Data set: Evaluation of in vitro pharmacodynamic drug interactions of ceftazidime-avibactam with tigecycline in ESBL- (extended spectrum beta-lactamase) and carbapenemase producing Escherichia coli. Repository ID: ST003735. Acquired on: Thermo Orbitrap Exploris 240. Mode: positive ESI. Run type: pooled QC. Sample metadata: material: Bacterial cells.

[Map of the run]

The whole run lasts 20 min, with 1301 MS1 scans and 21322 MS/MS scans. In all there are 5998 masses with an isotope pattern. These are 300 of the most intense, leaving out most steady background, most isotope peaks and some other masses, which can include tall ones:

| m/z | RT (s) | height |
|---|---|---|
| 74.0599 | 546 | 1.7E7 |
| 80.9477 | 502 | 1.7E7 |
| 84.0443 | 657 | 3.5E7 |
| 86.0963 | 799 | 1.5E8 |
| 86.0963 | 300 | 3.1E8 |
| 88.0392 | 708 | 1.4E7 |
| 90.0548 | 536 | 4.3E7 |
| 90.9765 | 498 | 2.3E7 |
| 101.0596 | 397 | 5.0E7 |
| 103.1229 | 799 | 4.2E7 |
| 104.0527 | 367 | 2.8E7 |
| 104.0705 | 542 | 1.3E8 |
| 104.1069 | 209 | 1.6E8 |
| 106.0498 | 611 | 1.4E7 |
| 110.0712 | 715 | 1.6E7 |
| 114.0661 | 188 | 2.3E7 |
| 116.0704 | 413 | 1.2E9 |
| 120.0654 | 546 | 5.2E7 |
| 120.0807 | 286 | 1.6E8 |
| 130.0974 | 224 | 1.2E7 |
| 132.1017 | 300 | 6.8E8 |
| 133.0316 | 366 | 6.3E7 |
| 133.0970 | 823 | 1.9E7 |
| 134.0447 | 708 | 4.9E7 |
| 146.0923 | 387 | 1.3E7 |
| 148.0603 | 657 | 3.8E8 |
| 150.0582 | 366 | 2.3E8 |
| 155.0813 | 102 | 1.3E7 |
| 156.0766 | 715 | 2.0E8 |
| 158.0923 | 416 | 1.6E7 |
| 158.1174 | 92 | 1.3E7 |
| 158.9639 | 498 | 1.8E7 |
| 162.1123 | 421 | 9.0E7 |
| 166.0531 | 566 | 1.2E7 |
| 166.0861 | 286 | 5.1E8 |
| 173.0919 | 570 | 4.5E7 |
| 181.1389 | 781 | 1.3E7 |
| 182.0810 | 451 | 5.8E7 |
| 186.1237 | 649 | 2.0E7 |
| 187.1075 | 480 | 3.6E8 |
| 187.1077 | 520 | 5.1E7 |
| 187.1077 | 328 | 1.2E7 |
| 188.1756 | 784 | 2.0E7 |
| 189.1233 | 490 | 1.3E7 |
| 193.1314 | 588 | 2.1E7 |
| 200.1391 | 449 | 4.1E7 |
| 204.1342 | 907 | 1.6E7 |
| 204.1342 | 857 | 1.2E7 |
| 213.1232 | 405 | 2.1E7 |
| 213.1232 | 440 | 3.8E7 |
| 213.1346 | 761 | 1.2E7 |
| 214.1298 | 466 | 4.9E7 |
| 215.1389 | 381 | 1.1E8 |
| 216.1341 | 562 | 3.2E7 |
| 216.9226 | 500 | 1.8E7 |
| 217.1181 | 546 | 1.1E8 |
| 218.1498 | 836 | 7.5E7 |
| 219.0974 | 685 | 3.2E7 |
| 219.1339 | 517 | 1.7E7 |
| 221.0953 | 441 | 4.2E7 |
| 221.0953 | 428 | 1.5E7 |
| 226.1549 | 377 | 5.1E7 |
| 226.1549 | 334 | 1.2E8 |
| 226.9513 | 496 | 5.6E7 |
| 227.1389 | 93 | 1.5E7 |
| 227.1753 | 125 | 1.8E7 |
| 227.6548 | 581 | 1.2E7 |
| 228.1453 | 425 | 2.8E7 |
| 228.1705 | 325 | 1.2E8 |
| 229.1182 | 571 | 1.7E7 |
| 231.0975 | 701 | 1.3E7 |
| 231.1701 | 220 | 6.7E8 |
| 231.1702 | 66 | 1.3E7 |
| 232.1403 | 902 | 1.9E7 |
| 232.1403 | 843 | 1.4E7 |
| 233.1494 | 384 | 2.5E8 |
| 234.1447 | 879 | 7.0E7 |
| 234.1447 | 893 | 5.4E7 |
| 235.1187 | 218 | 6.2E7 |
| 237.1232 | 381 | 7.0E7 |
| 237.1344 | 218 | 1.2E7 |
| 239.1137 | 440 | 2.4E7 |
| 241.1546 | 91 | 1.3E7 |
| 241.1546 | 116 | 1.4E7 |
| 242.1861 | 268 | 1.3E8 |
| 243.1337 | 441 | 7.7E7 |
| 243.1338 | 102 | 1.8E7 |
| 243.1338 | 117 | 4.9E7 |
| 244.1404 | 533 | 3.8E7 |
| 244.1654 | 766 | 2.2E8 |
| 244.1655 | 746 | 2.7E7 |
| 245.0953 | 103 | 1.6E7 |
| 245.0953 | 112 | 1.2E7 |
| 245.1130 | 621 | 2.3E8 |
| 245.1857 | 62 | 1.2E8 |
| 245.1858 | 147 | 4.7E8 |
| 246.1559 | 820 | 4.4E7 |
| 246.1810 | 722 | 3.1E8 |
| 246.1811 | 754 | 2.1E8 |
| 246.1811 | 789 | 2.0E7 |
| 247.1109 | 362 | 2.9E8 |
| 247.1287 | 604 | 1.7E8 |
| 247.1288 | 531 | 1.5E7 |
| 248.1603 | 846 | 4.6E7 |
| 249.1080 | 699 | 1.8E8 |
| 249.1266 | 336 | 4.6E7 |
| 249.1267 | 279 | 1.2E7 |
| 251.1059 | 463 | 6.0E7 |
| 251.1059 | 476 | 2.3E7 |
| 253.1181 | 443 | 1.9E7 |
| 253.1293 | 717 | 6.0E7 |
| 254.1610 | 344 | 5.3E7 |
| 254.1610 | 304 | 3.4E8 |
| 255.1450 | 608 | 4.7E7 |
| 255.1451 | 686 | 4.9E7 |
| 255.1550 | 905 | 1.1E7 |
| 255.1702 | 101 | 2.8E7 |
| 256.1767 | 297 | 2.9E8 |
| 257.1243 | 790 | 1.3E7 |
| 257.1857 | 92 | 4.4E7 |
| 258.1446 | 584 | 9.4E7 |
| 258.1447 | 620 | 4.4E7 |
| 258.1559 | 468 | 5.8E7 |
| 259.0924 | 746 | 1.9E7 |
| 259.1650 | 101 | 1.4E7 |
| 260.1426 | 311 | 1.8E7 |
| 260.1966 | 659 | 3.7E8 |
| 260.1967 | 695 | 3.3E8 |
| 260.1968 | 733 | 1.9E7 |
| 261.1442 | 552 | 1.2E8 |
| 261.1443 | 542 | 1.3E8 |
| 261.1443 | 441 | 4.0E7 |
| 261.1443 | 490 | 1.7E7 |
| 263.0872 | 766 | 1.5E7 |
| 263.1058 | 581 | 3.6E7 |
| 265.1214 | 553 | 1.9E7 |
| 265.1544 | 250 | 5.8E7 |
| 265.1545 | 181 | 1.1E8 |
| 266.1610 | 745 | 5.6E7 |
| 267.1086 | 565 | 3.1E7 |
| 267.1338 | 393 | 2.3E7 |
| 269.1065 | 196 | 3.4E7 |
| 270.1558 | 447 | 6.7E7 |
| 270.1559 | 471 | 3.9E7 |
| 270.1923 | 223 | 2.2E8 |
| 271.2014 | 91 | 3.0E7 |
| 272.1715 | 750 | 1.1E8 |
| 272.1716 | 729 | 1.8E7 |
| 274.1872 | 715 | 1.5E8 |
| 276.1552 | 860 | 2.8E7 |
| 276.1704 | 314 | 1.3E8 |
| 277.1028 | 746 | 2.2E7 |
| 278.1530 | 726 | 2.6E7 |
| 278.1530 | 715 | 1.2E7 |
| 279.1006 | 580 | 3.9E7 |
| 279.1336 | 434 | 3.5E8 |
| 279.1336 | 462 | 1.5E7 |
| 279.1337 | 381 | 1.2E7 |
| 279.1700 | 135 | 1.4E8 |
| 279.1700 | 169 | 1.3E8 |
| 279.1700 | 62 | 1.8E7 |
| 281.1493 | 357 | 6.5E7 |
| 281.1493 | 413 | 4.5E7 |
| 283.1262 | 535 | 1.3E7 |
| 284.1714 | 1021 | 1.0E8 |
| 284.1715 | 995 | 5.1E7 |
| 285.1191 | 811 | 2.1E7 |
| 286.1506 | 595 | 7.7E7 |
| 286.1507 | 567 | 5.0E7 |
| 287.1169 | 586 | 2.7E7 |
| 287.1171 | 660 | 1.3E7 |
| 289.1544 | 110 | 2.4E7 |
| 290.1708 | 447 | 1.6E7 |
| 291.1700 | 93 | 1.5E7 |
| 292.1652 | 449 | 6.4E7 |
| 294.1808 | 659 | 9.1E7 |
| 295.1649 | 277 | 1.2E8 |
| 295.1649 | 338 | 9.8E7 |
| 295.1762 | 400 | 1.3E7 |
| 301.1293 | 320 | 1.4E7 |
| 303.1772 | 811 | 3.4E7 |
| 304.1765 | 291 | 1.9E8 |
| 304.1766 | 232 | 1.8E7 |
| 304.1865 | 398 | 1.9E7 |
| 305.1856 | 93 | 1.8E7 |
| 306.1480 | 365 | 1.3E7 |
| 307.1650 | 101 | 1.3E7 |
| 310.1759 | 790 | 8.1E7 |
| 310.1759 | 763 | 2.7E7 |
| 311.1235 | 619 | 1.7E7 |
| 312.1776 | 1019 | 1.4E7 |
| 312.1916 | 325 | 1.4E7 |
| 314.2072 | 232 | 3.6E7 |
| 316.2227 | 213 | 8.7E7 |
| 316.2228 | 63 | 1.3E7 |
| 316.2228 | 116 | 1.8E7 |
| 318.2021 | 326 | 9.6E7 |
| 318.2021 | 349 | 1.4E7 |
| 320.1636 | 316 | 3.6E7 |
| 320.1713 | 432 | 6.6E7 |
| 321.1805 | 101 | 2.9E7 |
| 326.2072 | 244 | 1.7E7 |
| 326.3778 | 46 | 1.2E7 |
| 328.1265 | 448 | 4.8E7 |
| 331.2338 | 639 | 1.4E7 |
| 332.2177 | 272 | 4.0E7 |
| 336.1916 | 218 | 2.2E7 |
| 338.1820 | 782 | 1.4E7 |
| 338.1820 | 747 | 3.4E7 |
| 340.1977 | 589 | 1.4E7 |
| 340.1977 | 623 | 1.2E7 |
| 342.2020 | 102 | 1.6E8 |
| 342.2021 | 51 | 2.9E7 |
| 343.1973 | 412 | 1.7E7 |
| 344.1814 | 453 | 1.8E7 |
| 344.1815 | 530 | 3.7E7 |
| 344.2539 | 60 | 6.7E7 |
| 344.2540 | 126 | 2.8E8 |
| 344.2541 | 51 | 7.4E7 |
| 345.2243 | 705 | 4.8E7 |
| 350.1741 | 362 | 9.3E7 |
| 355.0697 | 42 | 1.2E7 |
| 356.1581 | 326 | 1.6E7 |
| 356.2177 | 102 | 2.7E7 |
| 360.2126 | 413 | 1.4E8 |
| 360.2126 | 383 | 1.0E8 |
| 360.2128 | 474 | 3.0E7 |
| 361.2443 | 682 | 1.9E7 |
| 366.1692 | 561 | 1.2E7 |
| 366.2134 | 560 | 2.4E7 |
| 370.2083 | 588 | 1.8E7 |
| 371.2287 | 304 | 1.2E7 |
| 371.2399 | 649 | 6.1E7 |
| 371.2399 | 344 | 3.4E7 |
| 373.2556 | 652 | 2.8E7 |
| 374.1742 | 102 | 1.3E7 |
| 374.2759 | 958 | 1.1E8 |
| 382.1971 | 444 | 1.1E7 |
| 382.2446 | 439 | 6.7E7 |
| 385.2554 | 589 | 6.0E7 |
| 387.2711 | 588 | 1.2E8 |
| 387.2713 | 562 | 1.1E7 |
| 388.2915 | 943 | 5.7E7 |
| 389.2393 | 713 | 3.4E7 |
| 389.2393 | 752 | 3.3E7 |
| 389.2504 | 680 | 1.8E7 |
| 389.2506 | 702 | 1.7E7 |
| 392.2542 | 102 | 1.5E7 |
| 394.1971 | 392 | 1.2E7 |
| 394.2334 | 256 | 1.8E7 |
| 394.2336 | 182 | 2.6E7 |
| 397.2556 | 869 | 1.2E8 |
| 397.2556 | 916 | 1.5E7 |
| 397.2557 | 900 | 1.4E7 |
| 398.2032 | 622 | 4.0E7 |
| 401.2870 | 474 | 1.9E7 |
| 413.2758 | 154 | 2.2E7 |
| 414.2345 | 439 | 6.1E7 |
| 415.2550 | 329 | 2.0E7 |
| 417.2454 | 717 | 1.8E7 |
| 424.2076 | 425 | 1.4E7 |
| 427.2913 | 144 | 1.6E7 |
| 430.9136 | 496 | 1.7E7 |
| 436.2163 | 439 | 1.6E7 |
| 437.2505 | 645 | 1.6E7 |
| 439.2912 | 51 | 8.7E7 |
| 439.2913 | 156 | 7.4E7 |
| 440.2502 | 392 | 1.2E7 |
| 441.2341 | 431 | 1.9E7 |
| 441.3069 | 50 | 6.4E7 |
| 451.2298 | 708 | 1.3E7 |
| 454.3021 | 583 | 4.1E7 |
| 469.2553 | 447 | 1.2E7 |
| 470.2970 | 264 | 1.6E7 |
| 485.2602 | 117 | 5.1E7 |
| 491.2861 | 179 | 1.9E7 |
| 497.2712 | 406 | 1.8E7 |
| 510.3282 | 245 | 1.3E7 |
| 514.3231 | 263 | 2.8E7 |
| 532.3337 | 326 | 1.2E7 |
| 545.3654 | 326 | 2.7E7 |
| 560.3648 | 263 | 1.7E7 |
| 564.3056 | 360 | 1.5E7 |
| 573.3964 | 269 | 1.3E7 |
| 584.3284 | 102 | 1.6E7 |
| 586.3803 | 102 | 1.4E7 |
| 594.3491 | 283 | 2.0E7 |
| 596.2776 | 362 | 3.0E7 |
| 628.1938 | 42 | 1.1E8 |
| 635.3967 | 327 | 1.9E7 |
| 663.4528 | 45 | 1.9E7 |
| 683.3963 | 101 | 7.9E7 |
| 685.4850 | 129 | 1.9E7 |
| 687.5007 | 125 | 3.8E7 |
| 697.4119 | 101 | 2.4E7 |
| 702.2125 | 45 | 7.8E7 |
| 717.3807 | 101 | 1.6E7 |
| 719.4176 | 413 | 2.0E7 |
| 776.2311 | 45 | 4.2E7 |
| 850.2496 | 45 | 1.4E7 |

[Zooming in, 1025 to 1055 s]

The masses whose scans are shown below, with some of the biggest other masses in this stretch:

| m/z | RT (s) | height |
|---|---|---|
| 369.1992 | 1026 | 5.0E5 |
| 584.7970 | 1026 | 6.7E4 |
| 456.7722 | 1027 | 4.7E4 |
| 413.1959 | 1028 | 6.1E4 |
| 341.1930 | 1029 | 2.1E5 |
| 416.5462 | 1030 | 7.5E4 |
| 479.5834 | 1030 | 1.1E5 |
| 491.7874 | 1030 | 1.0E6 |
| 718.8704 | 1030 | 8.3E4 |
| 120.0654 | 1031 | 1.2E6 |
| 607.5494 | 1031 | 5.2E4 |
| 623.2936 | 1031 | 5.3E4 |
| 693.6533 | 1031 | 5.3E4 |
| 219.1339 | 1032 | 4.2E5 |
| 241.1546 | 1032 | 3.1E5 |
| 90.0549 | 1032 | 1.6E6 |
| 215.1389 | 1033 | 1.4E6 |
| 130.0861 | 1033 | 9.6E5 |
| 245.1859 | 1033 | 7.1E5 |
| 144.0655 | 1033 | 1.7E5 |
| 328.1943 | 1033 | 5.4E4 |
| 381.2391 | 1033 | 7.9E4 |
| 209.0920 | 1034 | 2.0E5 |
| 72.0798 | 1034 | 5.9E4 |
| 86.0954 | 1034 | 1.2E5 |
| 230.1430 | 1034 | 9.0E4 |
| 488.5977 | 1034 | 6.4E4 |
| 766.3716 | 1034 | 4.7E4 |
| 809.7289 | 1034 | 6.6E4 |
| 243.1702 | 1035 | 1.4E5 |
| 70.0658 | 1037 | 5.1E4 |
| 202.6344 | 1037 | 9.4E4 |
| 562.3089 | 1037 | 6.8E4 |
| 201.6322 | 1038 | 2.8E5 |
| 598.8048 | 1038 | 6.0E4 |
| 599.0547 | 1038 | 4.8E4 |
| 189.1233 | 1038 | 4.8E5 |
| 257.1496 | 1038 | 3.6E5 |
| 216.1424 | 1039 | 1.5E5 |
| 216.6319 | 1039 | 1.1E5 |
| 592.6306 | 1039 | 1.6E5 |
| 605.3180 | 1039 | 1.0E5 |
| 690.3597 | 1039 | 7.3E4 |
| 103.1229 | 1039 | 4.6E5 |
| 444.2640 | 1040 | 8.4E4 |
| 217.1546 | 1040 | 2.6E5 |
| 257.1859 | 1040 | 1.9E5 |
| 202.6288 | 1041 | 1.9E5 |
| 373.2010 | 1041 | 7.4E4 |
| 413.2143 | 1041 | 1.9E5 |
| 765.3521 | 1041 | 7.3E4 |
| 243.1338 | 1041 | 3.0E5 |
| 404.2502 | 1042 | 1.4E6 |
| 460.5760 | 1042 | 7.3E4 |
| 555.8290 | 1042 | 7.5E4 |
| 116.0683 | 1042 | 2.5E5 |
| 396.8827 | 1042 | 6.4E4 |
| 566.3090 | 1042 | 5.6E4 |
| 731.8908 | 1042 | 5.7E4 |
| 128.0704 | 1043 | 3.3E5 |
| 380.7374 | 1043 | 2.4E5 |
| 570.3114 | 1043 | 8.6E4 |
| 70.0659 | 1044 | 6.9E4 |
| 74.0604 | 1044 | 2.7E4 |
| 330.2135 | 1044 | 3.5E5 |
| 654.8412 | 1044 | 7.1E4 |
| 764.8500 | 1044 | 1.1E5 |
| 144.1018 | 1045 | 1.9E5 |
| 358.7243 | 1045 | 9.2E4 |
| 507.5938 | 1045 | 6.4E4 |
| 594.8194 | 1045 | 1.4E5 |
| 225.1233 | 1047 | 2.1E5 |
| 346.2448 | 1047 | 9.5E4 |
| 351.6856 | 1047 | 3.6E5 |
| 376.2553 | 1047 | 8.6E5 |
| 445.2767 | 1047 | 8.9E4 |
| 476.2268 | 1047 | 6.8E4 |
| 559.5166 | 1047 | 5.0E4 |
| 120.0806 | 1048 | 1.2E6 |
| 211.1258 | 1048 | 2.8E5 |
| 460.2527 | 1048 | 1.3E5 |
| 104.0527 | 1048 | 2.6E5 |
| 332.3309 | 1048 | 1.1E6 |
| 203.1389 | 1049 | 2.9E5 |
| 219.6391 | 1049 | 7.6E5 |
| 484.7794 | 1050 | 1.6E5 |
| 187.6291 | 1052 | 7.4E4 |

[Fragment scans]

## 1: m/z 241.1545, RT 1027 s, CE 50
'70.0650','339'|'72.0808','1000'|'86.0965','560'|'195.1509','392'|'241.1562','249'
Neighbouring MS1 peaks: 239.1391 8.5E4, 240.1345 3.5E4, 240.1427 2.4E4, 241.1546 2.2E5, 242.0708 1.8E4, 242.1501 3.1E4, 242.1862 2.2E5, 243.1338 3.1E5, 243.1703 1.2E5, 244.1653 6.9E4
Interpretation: Composition C12H21N2O3+; not identified further. (p = 1.00). Likely class: Carboxylic acids and derivatives.
Peak formulas, by exact mass: m/z 70.0650 C4H8N+ (loss of C8H13NO3); m/z 72.0808 C4H10N+ (loss of C8H11NO3); m/z 86.0965 C5H12N+ (loss of C7H9NO3); m/z 241.1562 precursor

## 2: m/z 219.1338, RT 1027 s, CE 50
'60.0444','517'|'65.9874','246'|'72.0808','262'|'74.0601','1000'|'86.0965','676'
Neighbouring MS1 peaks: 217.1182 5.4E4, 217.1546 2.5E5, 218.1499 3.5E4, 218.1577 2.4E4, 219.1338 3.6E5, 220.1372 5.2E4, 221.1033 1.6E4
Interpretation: Likely formula C9H18N2O4 ([M+H]+, ion C9H19N2O4+). (p = 0.99). Likely class: Carboxylic acids and derivatives.
Peak formulas, by exact mass: m/z 60.0444 C2H6NO+ (loss of C7H13NO3); m/z 72.0808 C4H10N+ (loss of C5H9NO4); m/z 74.0601 C3H8NO+ (loss of C6H11NO3); m/z 86.0965 C5H12N+ (loss of C4H7NO4)

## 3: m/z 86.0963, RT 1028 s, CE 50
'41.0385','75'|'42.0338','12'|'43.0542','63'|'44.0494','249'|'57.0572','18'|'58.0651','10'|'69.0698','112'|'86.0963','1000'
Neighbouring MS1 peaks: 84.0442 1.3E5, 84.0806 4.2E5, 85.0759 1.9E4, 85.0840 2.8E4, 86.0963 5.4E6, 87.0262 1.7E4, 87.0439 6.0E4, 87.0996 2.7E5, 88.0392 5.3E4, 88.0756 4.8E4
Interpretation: Composition C5H12N+; not identified further. (p = 1.00).
Peak formulas, by exact mass: m/z 41.0385 C3H5+ (loss of C2H7N); m/z 42.0338 C2H4N+ (loss of C3H8); m/z 43.0542 C3H7+ (loss of C2H5N); m/z 44.0494 C2H6N+ (loss of C3H6); m/z 58.0651 C3H8N+ (loss of C2H4); m/z 69.0698 C5H9+ (loss of NH3); m/z 86.0963 precursor

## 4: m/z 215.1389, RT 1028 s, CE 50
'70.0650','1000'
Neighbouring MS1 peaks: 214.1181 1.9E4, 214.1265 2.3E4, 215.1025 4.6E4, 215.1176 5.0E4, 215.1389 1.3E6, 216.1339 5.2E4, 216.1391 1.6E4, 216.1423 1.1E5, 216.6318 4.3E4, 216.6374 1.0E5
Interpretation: Likely formula C10H18N2O3 ([M+H]+, ion C10H19N2O3+). (p = 0.98).
Ranked candidates for C10H18N2O3 [M+H]+: H-Pro-Val-OH, CC(C)C(NC(=O)C1CCCN1)C(=O)O (0.26); none of these (0.74)
Peak formulas, by exact mass: m/z 70.0650 C4H8N+ (loss of C6H11NO3)

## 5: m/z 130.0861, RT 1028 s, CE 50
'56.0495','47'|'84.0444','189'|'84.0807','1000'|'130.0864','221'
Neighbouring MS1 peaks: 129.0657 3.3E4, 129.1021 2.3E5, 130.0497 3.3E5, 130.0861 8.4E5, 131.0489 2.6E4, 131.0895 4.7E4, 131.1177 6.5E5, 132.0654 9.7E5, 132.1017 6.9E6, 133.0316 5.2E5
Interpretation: Composition C6H12NO2+; not identified further. (p = 1.00). Likely class: Carboxylic acids and derivatives.
Peak formulas, by exact mass: m/z 56.0495 C3H6N+ (loss of C3H6O2); m/z 84.0444 C4H6NO+ (loss of C2H6O); m/z 84.0807 C5H10N+ (loss of CH2O2); m/z 130.0864 precursor

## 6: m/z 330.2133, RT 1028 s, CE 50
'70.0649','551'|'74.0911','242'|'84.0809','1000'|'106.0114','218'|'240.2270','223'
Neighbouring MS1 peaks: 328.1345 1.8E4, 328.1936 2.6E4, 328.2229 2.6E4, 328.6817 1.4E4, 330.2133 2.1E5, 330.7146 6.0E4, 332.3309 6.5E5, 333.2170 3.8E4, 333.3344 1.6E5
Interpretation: Likely formula C14H27N5O4 ([M+H]+, ion C14H28N5O4+). This scan alone may not settle the call. (p = 0.72).
Peak formulas, by exact mass: m/z 70.0649 C4H8N+; m/z 84.0809 C5H10N+

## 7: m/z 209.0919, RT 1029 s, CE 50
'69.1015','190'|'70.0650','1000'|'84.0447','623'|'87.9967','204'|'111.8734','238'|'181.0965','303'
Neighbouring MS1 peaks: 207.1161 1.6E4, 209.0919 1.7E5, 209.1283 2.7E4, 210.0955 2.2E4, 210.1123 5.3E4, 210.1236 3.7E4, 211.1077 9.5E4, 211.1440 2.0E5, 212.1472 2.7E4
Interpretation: Composition C10H13N2O3+; not identified further. (p = 1.00). Likely class: Carboxylic acids and derivatives.
Ranked candidates: 1,7-diazatricyclo[7.3.0.03,7]dodecane-2,6,8-trione, O=C1C2CCC(=O)N2C(=O)C2CCCN12 as [M+H]+ (0.21); Cyclo(Pro-Glu), O=C(O)CCC1NC(=O)C2CCCN2C1=O as [M+H-H2O]+ (0.10); PyroGlu-Pro, O=C1CCC(C(=O)N2CCCC2C(=O)O)N1 as [M+H-H2O]+ (0.06); none of these (0.63)
Peak formulas, by exact mass: m/z 70.0650 C4H8N+ (loss of C6H5NO3); m/z 84.0447 C4H6NO+ (loss of C6H7NO2); m/z 181.0965 C9H13N2O2+ (loss of CO)

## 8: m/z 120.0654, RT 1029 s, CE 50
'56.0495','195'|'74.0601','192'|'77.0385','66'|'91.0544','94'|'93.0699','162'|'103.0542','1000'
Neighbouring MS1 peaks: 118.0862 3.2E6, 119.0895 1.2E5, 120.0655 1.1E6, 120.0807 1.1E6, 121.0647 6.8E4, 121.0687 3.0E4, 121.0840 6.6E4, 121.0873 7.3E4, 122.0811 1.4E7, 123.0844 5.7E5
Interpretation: Composition C4H10NO3+; not identified further.

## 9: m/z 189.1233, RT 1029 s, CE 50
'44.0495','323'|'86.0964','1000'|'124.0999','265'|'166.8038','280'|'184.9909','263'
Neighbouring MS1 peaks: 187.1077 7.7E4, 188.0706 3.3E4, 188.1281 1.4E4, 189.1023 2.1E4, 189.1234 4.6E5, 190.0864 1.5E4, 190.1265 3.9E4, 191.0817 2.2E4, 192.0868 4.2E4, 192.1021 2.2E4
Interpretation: Composition C8H17N2O3+; not identified further. (p = 0.97). Likely class: Carboxylic acids and derivatives. Possibly formed in the source.
Peak formulas, by exact mass: m/z 44.0495 C2H6N+ (loss of C6H11NO3); m/z 86.0964 C5H12N+ (loss of C3H5NO3)

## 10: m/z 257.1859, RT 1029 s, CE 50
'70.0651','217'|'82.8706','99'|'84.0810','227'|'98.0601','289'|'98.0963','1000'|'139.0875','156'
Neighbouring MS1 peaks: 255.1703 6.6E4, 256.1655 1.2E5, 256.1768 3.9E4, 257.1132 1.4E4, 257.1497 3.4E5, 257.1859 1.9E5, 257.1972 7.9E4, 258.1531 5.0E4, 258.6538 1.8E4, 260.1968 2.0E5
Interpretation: Composition C13H25N2O3+; not identified further. (p = 0.97).
Peak formulas, by exact mass: m/z 70.0651 C4H8N+ (loss of C9H17NO3); m/z 84.0810 C5H10N+ (loss of C8H15NO3); m/z 98.0601 C5H8NO+ (loss of C8H17NO2); m/z 98.0963 C6H12N+ (loss of C7H13NO3); m/z 139.0875 C7H11N2O+ (loss of C6H14O2)

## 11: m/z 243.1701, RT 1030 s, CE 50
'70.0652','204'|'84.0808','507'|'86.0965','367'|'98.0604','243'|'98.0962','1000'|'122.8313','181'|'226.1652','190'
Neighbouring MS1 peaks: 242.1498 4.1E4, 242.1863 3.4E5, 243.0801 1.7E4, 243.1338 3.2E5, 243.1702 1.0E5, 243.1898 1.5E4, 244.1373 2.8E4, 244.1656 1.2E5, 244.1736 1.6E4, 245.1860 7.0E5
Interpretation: Composition C12H23N2O3+; not identified further. (p = 0.96).
Peak formulas, by exact mass: m/z 70.0652 C4H8N+ (loss of C8H15NO3); m/z 84.0808 C5H10N+ (loss of C7H13NO3); m/z 86.0965 C5H12N+ (loss of C7H11NO3); m/z 98.0604 C5H8NO+ (loss of C7H15NO2); m/z 98.0962 C6H12N+ (loss of C6H11NO3)

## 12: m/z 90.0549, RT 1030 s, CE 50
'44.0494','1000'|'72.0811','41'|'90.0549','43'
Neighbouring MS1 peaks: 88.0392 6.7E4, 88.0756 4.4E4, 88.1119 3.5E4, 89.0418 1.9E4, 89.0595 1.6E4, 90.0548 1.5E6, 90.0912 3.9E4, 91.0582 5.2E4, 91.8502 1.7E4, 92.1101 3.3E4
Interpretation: Composition C3H8NO2+; not identified further. (p = 1.00).
Ranked candidates for C3H7NO2 [M+H]+: Alanine, CC(N)C(=O)O (0.05); Sarcosine, CNCC(=O)O (0.05); beta-Alanine, NCCC(=O)O (0.04); none of these (0.86)
Peak formulas, by exact mass: m/z 44.0494 C2H6N+ (loss of CH2O2); m/z 90.0549 precursor

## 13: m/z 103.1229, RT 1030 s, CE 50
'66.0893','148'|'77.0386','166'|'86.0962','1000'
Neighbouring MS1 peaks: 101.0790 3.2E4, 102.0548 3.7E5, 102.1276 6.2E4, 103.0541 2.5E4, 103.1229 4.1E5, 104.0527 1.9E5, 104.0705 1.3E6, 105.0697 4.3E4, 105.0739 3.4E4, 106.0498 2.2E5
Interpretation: Likely formula C5H14N2 ([M+H]+, ion C5H15N2+). (p = 0.87). Likely class: Organonitrogen compounds.
Ranked candidates for C5H14N2 [M+H]+: Cadaverine, NCCCCCN (0.34); Dimethylaminopropylamine, CN(C)CCCN (0.06); N-Isopropylethylenediamine, CC(C)NCCN (0.03); none of these (0.57)
Peak formulas, by exact mass: m/z 86.0962 C5H12N+ (loss of NH3)

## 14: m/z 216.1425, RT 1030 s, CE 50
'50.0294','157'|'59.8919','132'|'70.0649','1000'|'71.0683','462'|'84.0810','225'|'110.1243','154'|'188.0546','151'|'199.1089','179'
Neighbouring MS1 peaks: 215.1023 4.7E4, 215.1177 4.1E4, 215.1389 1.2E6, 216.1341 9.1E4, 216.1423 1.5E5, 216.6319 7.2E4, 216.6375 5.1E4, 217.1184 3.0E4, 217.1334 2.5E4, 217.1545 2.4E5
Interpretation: Composition C10H19N2O3+; not identified further. The selected precursor is its M+1 isotope peak. The spectrum may be mixed.

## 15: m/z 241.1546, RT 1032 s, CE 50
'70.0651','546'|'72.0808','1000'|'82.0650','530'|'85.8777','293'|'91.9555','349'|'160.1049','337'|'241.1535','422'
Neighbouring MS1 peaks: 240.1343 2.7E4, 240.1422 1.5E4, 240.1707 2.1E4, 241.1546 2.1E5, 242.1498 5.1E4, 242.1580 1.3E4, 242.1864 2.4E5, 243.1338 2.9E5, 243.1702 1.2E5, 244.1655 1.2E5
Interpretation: Likely formula C12H20N2O3 ([M+H]+, ion C12H21N2O3+). (p = 0.84).
Peak formulas, by exact mass: m/z 70.0651 C4H8N+ (loss of C8H13NO3); m/z 72.0808 C4H10N+ (loss of C8H11NO3); m/z 82.0650 C5H8N+ (loss of C7H13NO3); m/z 241.1535 precursor

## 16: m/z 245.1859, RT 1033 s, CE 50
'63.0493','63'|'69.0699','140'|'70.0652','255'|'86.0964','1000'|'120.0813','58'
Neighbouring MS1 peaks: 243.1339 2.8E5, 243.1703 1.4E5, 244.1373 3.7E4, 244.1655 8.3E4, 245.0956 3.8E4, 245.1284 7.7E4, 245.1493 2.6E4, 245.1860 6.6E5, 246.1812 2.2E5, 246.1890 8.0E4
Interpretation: Tentatively H-Leu-Ile-OH, CCC(C)C(NC(=O)C(N)CC(C)C)C(=O)O or a related isomer (C12H24N2O3, [M+H]+). (p = 0.57). Likely class: Carboxylic acids and derivatives.
Peak formulas, by exact mass: m/z 69.0699 C5H9+ (loss of C7H16N2O3); m/z 70.0652 C4H8N+ (loss of C8H17NO3); m/z 86.0964 C5H12N+ (loss of C7H13NO3); m/z 120.0813 C8H10N+

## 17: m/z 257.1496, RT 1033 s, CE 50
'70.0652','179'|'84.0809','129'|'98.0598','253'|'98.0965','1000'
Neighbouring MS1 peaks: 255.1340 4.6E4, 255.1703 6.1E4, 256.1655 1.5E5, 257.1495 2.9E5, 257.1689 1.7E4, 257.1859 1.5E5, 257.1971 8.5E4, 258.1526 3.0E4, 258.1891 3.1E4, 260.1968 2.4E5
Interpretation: Likely formula C12H20N2O4 ([M+H]+, ion C12H21N2O4+). (p = 0.75). Likely class: Carboxylic acids and derivatives.
Ranked candidates for C12H20N2O4 [M+H]+: CCC(C)C(NC(=O)CN1CCCC1=O)C(=O)O (0.10); CC(C)CC(NC(=O)C1CCCN1C=O)C(=O)O (in silico) (0.06); CCC(C)C(NC(=O)C1CCCN1C=O)C(=O)O (in silico) (0.05); CC(C)CC(NC(=O)CN1CCCC1=O)C(=O)O (0.03); none of these (0.76)
Peak formulas, by exact mass: m/z 70.0652 C4H8N+ (loss of C8H13NO4); m/z 84.0809 C5H10N+ (loss of C7H11NO4); m/z 98.0598 C5H8NO+ (loss of C7H13NO3); m/z 98.0965 C6H12N+ (loss of C6H9NO4)

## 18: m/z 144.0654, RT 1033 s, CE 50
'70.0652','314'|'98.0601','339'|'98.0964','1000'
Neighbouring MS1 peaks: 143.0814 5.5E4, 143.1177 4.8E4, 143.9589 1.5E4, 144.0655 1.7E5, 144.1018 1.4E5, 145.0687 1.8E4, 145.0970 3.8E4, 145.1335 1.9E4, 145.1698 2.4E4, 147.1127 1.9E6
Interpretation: Likely formula C6H9NO3 ([M+H]+, ion C6H10NO3+). Much of the strong signal is not assigned to this ion.

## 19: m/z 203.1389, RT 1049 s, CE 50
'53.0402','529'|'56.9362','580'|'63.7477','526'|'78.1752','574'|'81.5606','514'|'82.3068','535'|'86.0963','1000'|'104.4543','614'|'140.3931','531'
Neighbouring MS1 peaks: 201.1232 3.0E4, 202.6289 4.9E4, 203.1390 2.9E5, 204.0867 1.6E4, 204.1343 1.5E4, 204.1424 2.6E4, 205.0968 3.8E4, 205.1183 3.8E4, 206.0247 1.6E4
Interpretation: Likely formula C9H18N2O3 ([M+H]+, ion C9H19N2O3+). Much of the strong signal is not assigned to this ion.

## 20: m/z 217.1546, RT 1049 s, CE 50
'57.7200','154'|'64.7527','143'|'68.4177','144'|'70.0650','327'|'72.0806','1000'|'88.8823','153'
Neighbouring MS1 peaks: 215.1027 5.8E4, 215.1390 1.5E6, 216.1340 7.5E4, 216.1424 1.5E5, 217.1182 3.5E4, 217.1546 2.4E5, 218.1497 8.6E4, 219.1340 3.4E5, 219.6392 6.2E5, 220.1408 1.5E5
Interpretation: Likely formula C10H20N2O3 ([M+H]+, ion C10H21N2O3+). (p = 0.78).
Ranked candidates for C10H20N2O3 [M+H]+: 6-(4-aminobutylamino)-6-oxohexanoic acid, NCCCCNC(=O)CCCCC(=O)O (in silico) (0.10); Valylvaline, CC(C)C(N)C(=O)NC(C(=O)O)C(C)C (0.09); none of these (0.81)
Peak formulas, by exact mass: m/z 70.0650 C4H8N+ (loss of C6H13NO3); m/z 72.0806 C4H10N+ (loss of C6H11NO3)

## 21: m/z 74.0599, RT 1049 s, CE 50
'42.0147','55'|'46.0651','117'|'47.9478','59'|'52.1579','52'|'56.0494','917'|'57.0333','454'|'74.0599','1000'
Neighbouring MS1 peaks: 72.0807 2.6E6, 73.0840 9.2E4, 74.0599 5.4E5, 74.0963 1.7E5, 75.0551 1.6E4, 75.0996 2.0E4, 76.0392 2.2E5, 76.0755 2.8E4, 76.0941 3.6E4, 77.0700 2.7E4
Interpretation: Likely formula C3H7NO ([M+H]+, ion C3H8NO+). (p = 0.89).
Ranked candidates for C3H7NO [M+H]+: Aminoacetone, CC(=O)CN (0.39); Propanamide, CCC(N)=O (0.09); 2-aminoprop-2-en-1-ol, C=C(N)CO (0.03); none of these (0.49)
Peak formulas, by exact mass: m/z 46.0651 C2H8N+ (loss of CO); m/z 56.0494 C3H6N+ (loss of H2O); m/z 57.0333 C3H5O+ (loss of NH3); m/z 74.0599 precursor

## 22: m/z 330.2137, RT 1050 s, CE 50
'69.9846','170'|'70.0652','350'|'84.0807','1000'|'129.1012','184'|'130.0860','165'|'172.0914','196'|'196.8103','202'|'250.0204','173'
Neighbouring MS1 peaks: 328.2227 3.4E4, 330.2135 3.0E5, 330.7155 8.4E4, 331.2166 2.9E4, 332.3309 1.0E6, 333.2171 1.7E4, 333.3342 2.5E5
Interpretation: Likely formula C14H27N5O4 ([M+H]+, ion C14H28N5O4+). This scan alone may not settle the call. (p = 0.72).
Peak formulas, by exact mass: m/z 70.0652 C4H8N+; m/z 84.0807 C5H10N+; m/z 130.0860 C6H12NO2+

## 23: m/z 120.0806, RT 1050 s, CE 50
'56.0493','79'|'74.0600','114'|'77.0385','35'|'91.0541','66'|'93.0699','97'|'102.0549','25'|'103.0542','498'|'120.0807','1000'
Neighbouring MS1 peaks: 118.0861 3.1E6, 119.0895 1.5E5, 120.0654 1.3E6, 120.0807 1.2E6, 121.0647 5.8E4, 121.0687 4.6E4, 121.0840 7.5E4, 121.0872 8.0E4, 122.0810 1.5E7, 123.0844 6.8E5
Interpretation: Composition C8H10N+; not identified further. Possibly formed in the source. (p = 1.00).
Peak formulas, by exact mass: m/z 56.0493 C3H6N+ (loss of C5H4); m/z 77.0385 C6H5+ (loss of C2H5N); m/z 91.0541 C7H7+ (loss of CH3N); m/z 93.0699 C7H9+ (loss of HCN); m/z 103.0542 C8H7+ (loss of NH3); m/z 120.0807 precursor

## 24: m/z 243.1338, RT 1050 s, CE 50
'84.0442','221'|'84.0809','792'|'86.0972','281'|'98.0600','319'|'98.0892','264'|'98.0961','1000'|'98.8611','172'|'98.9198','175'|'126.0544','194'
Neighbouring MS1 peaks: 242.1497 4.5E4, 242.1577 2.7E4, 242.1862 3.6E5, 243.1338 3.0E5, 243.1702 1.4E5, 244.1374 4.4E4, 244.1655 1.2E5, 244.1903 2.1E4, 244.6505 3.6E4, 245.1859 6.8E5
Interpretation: Composition C11H19N2O4+; not identified further. (p = 0.99).
Peak formulas, by exact mass: m/z 84.0442 C4H6NO+ (loss of C7H13NO3); m/z 84.0809 C5H10N+ (loss of C6H9NO4); m/z 86.0972 C5H12N+ (loss of C6H7NO4); m/z 98.0600 C5H8NO+ (loss of C6H11NO3); m/z 98.0961 C6H12N+ (loss of C5H7NO4); m/z 126.0544 C6H8NO2+ (loss of C5H11NO2)

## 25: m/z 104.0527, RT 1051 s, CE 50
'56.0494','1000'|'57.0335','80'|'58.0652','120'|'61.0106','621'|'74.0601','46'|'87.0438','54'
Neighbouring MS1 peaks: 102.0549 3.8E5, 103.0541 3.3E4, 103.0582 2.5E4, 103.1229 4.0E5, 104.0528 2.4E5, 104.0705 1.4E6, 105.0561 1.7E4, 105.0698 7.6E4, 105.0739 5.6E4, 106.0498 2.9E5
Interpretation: Composition C4H10NS+; not identified further. Possibly formed in the source. (p = 1.00).
Peak formulas, by exact mass: m/z 56.0494 C3H6N+ (loss of CH4S); m/z 58.0652 C3H8N+ (loss of CH2S); m/z 61.0106 C2H5S+ (loss of C2H5N)

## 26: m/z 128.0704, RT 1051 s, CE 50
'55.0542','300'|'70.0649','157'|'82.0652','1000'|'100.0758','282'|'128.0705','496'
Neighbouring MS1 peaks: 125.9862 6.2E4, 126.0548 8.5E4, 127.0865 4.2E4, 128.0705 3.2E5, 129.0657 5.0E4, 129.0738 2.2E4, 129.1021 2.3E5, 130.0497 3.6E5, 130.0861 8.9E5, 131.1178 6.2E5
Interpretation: Composition C6H10NO2+; not identified further. (p = 1.00).
Ranked candidates: O=C(O)C1=NCCCC1 as [M+H]+ (0.31); Isoguvacine, O=C(O)C1=CCNCC1 as [M+H]+ (0.07); O=C(O)C1CCC(O)CN1 as [M+H-H2O]+ (0.04); 4-Methylene-proline, C=C1CNC(C(=O)O)C1 as [M+H]+ (0.04); none of these (0.54)
Peak formulas, by exact mass: m/z 55.0542 C4H7+ (loss of C2H3NO2); m/z 70.0649 C4H8N+ (loss of C2H2O2); m/z 82.0652 C5H8N+ (loss of CH2O2); m/z 100.0758 C5H10NO+ (loss of CO); m/z 128.0705 precursor

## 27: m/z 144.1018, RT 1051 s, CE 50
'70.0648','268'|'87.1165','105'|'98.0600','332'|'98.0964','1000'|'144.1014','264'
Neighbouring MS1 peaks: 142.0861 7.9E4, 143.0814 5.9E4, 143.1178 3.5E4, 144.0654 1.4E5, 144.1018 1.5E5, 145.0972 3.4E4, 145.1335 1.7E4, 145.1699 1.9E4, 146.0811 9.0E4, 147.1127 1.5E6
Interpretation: Composition C7H14NO2+; not identified further. (p = 1.00). Likely class: Carboxylic acids and derivatives.
Peak formulas, by exact mass: m/z 70.0648 C4H8N+ (loss of C3H6O2); m/z 98.0600 C5H8NO+ (loss of C2H6O); m/z 98.0964 C6H12N+ (loss of CH2O2); m/z 144.1014 precursor

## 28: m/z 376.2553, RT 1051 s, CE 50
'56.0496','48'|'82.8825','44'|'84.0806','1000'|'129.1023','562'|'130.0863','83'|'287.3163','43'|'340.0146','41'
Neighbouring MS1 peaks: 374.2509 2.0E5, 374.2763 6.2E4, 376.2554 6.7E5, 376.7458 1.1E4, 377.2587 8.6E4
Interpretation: Likely formula C16H33N5O5 ([M+H]+, ion C16H34N5O5+). (p = 0.98). Likely class: Polypeptides.
Ranked candidates for C16H33N5O5 [M+H]+: lysylthreonyllysine, CC(O)C(NC(=O)C(N)CCCCN)C(=O)NC(CCCCN)C(=O)O (0.21); threonyllysyllysine, CC(O)C(N)C(=O)NC(CCCCN)C(=O)NC(CCCCN)C(=O)O (0.06); none of these (0.73)
Peak formulas, by exact mass: m/z 56.0496 C3H6N+; m/z 84.0806 C5H10N+; m/z 129.1023 C6H13N2O+; m/z 130.0863 C6H12NO2+

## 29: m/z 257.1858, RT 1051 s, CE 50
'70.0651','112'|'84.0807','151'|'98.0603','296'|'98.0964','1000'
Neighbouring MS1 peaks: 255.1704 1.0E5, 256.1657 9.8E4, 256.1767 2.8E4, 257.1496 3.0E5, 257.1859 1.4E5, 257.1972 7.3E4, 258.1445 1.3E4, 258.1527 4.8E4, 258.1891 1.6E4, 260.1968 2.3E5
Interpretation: Composition C13H25N2O3+; not identified further. (p = 0.97).
Peak formulas, by exact mass: m/z 70.0651 C4H8N+ (loss of C9H17NO3); m/z 84.0807 C5H10N+ (loss of C8H15NO3); m/z 98.0603 C5H8NO+ (loss of C8H17NO2); m/z 98.0964 C6H12N+ (loss of C7H13NO3)

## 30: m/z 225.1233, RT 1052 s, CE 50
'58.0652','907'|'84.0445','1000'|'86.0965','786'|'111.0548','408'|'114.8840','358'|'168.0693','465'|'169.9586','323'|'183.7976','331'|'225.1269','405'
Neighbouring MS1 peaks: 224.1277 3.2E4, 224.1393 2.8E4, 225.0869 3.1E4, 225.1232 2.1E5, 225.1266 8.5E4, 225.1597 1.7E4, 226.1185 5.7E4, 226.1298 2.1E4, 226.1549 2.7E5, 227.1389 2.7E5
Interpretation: Composition C11H17N2O3+; not identified further. (p = 0.99).
Peak formulas, by exact mass: m/z 58.0652 C3H8N+ (loss of C8H9NO3); m/z 84.0445 C4H6NO+ (loss of C7H11NO2); m/z 86.0965 C5H12N+ (loss of C6H5NO3); m/z 111.0548 C5H7N2O+ (loss of C6H10O2)

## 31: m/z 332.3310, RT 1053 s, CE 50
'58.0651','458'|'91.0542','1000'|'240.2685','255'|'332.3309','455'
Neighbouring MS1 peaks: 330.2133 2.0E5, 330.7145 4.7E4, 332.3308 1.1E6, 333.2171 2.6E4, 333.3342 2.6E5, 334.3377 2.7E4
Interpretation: Composition C23H42N+; not identified further. (p = 1.00). Likely class: Benzene and substituted derivatives.
Peak formulas, by exact mass: m/z 58.0651 C3H8N+; m/z 91.0542 C7H7+; m/z 240.2685 C16H34N+ (loss of C7H8); m/z 332.3309 precursor

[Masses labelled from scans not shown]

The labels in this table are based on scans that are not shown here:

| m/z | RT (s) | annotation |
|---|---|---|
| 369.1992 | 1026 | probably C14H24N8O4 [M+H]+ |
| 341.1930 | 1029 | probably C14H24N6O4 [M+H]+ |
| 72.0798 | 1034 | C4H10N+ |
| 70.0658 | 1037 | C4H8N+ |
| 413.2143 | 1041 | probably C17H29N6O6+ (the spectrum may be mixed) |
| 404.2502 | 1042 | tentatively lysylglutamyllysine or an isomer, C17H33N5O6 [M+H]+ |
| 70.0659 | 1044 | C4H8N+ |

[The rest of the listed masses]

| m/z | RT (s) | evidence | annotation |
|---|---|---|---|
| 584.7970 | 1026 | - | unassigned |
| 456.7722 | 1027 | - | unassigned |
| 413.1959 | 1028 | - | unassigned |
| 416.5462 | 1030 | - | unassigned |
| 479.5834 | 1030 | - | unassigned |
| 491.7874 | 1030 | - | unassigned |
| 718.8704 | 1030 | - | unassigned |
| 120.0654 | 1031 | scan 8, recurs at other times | probably C4H10NO3+ (perhaps background, or a peak's tail) |
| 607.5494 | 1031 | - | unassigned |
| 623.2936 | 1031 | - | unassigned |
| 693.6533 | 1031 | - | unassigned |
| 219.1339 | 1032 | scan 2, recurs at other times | probably C9H18N2O4 [M+H]+ (perhaps background, or a peak's tail) |
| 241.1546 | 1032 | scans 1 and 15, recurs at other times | probably C12H20N2O3 [M+H]+ (perhaps background, or a peak's tail) |
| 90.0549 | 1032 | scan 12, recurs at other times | C3H8NO2+ (perhaps background, or a peak's tail) |
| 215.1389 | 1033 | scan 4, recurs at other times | probably C10H18N2O3 [M+H]+ (perhaps background, or a peak's tail) |
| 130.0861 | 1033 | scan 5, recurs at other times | C6H12NO2+ (perhaps background, or a peak's tail) |
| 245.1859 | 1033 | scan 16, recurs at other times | tentatively H-Leu-Ile-OH or an isomer, C12H24N2O3 [M+H]+ (perhaps background, or a peak's tail) |
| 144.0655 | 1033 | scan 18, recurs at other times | probably C6H9NO3 [M+H]+ (the spectrum may be mixed) (perhaps background, or a peak's tail) |
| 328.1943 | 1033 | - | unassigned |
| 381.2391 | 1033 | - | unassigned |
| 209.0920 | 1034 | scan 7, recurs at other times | C10H13N2O3+ (perhaps background, or a peak's tail) |
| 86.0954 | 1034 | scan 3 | C5H12N+ |
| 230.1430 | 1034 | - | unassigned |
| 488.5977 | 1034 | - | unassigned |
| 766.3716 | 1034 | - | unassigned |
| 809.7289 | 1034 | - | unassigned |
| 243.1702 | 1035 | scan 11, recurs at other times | C12H23N2O3+ (perhaps background, or a peak's tail) |
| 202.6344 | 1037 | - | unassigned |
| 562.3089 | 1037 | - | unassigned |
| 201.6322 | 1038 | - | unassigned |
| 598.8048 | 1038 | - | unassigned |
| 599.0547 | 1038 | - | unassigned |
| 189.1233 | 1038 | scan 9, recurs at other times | C8H17N2O3+ (perhaps background, or a peak's tail) |
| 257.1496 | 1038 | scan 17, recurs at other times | probably C12H20N2O4 [M+H]+ (perhaps background, or a peak's tail) |
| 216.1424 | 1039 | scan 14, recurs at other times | perhaps an isotope peak of C10H19N2O3+ (perhaps background, or a peak's tail) |
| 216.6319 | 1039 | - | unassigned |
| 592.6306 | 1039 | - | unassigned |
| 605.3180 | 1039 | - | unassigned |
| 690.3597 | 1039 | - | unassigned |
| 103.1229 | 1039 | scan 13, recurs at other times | probably C5H14N2 [M+H]+ (perhaps background, or a peak's tail) |
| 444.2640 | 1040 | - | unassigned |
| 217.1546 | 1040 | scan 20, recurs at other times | probably C10H20N2O3 [M+H]+ (perhaps background, or a peak's tail) |
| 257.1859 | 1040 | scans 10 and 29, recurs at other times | C13H25N2O3+ (perhaps background, or a peak's tail) |
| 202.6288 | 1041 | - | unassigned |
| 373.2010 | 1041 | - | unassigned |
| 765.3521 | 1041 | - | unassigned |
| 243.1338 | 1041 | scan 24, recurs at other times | C11H19N2O4+ (perhaps background, or a peak's tail) |
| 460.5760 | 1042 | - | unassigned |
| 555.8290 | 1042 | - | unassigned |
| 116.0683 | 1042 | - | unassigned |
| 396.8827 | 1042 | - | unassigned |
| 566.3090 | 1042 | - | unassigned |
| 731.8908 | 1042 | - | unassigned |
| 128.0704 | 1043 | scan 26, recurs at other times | C6H10NO2+ (perhaps background, or a peak's tail) |
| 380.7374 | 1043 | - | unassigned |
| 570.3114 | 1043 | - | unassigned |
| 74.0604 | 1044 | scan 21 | probably C3H7NO [M+H]+ |
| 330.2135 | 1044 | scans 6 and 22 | probably C14H27N5O4 [M+H]+ |
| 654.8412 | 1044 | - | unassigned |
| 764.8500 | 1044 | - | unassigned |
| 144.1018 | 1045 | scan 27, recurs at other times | C7H14NO2+ (perhaps background, or a peak's tail) |
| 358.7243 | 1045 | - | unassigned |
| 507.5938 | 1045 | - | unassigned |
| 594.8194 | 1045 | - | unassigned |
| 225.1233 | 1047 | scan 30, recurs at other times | C11H17N2O3+ (perhaps background, or a peak's tail) |
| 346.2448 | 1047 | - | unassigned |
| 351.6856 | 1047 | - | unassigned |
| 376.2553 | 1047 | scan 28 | probably C16H33N5O5 [M+H]+ |
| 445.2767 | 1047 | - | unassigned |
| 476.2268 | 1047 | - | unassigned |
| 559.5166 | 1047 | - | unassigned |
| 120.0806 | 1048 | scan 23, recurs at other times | C8H10N+ (perhaps background, or a peak's tail) |
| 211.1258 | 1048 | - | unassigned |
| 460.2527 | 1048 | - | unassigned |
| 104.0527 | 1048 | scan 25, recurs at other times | C4H10NS+ (perhaps background, or a peak's tail) |
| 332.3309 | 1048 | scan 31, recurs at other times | C23H42N+ (perhaps background, or a peak's tail) |
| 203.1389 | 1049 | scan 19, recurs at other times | probably C9H18N2O3 [M+H]+ (the spectrum may be mixed) (perhaps background, or a peak's tail) |
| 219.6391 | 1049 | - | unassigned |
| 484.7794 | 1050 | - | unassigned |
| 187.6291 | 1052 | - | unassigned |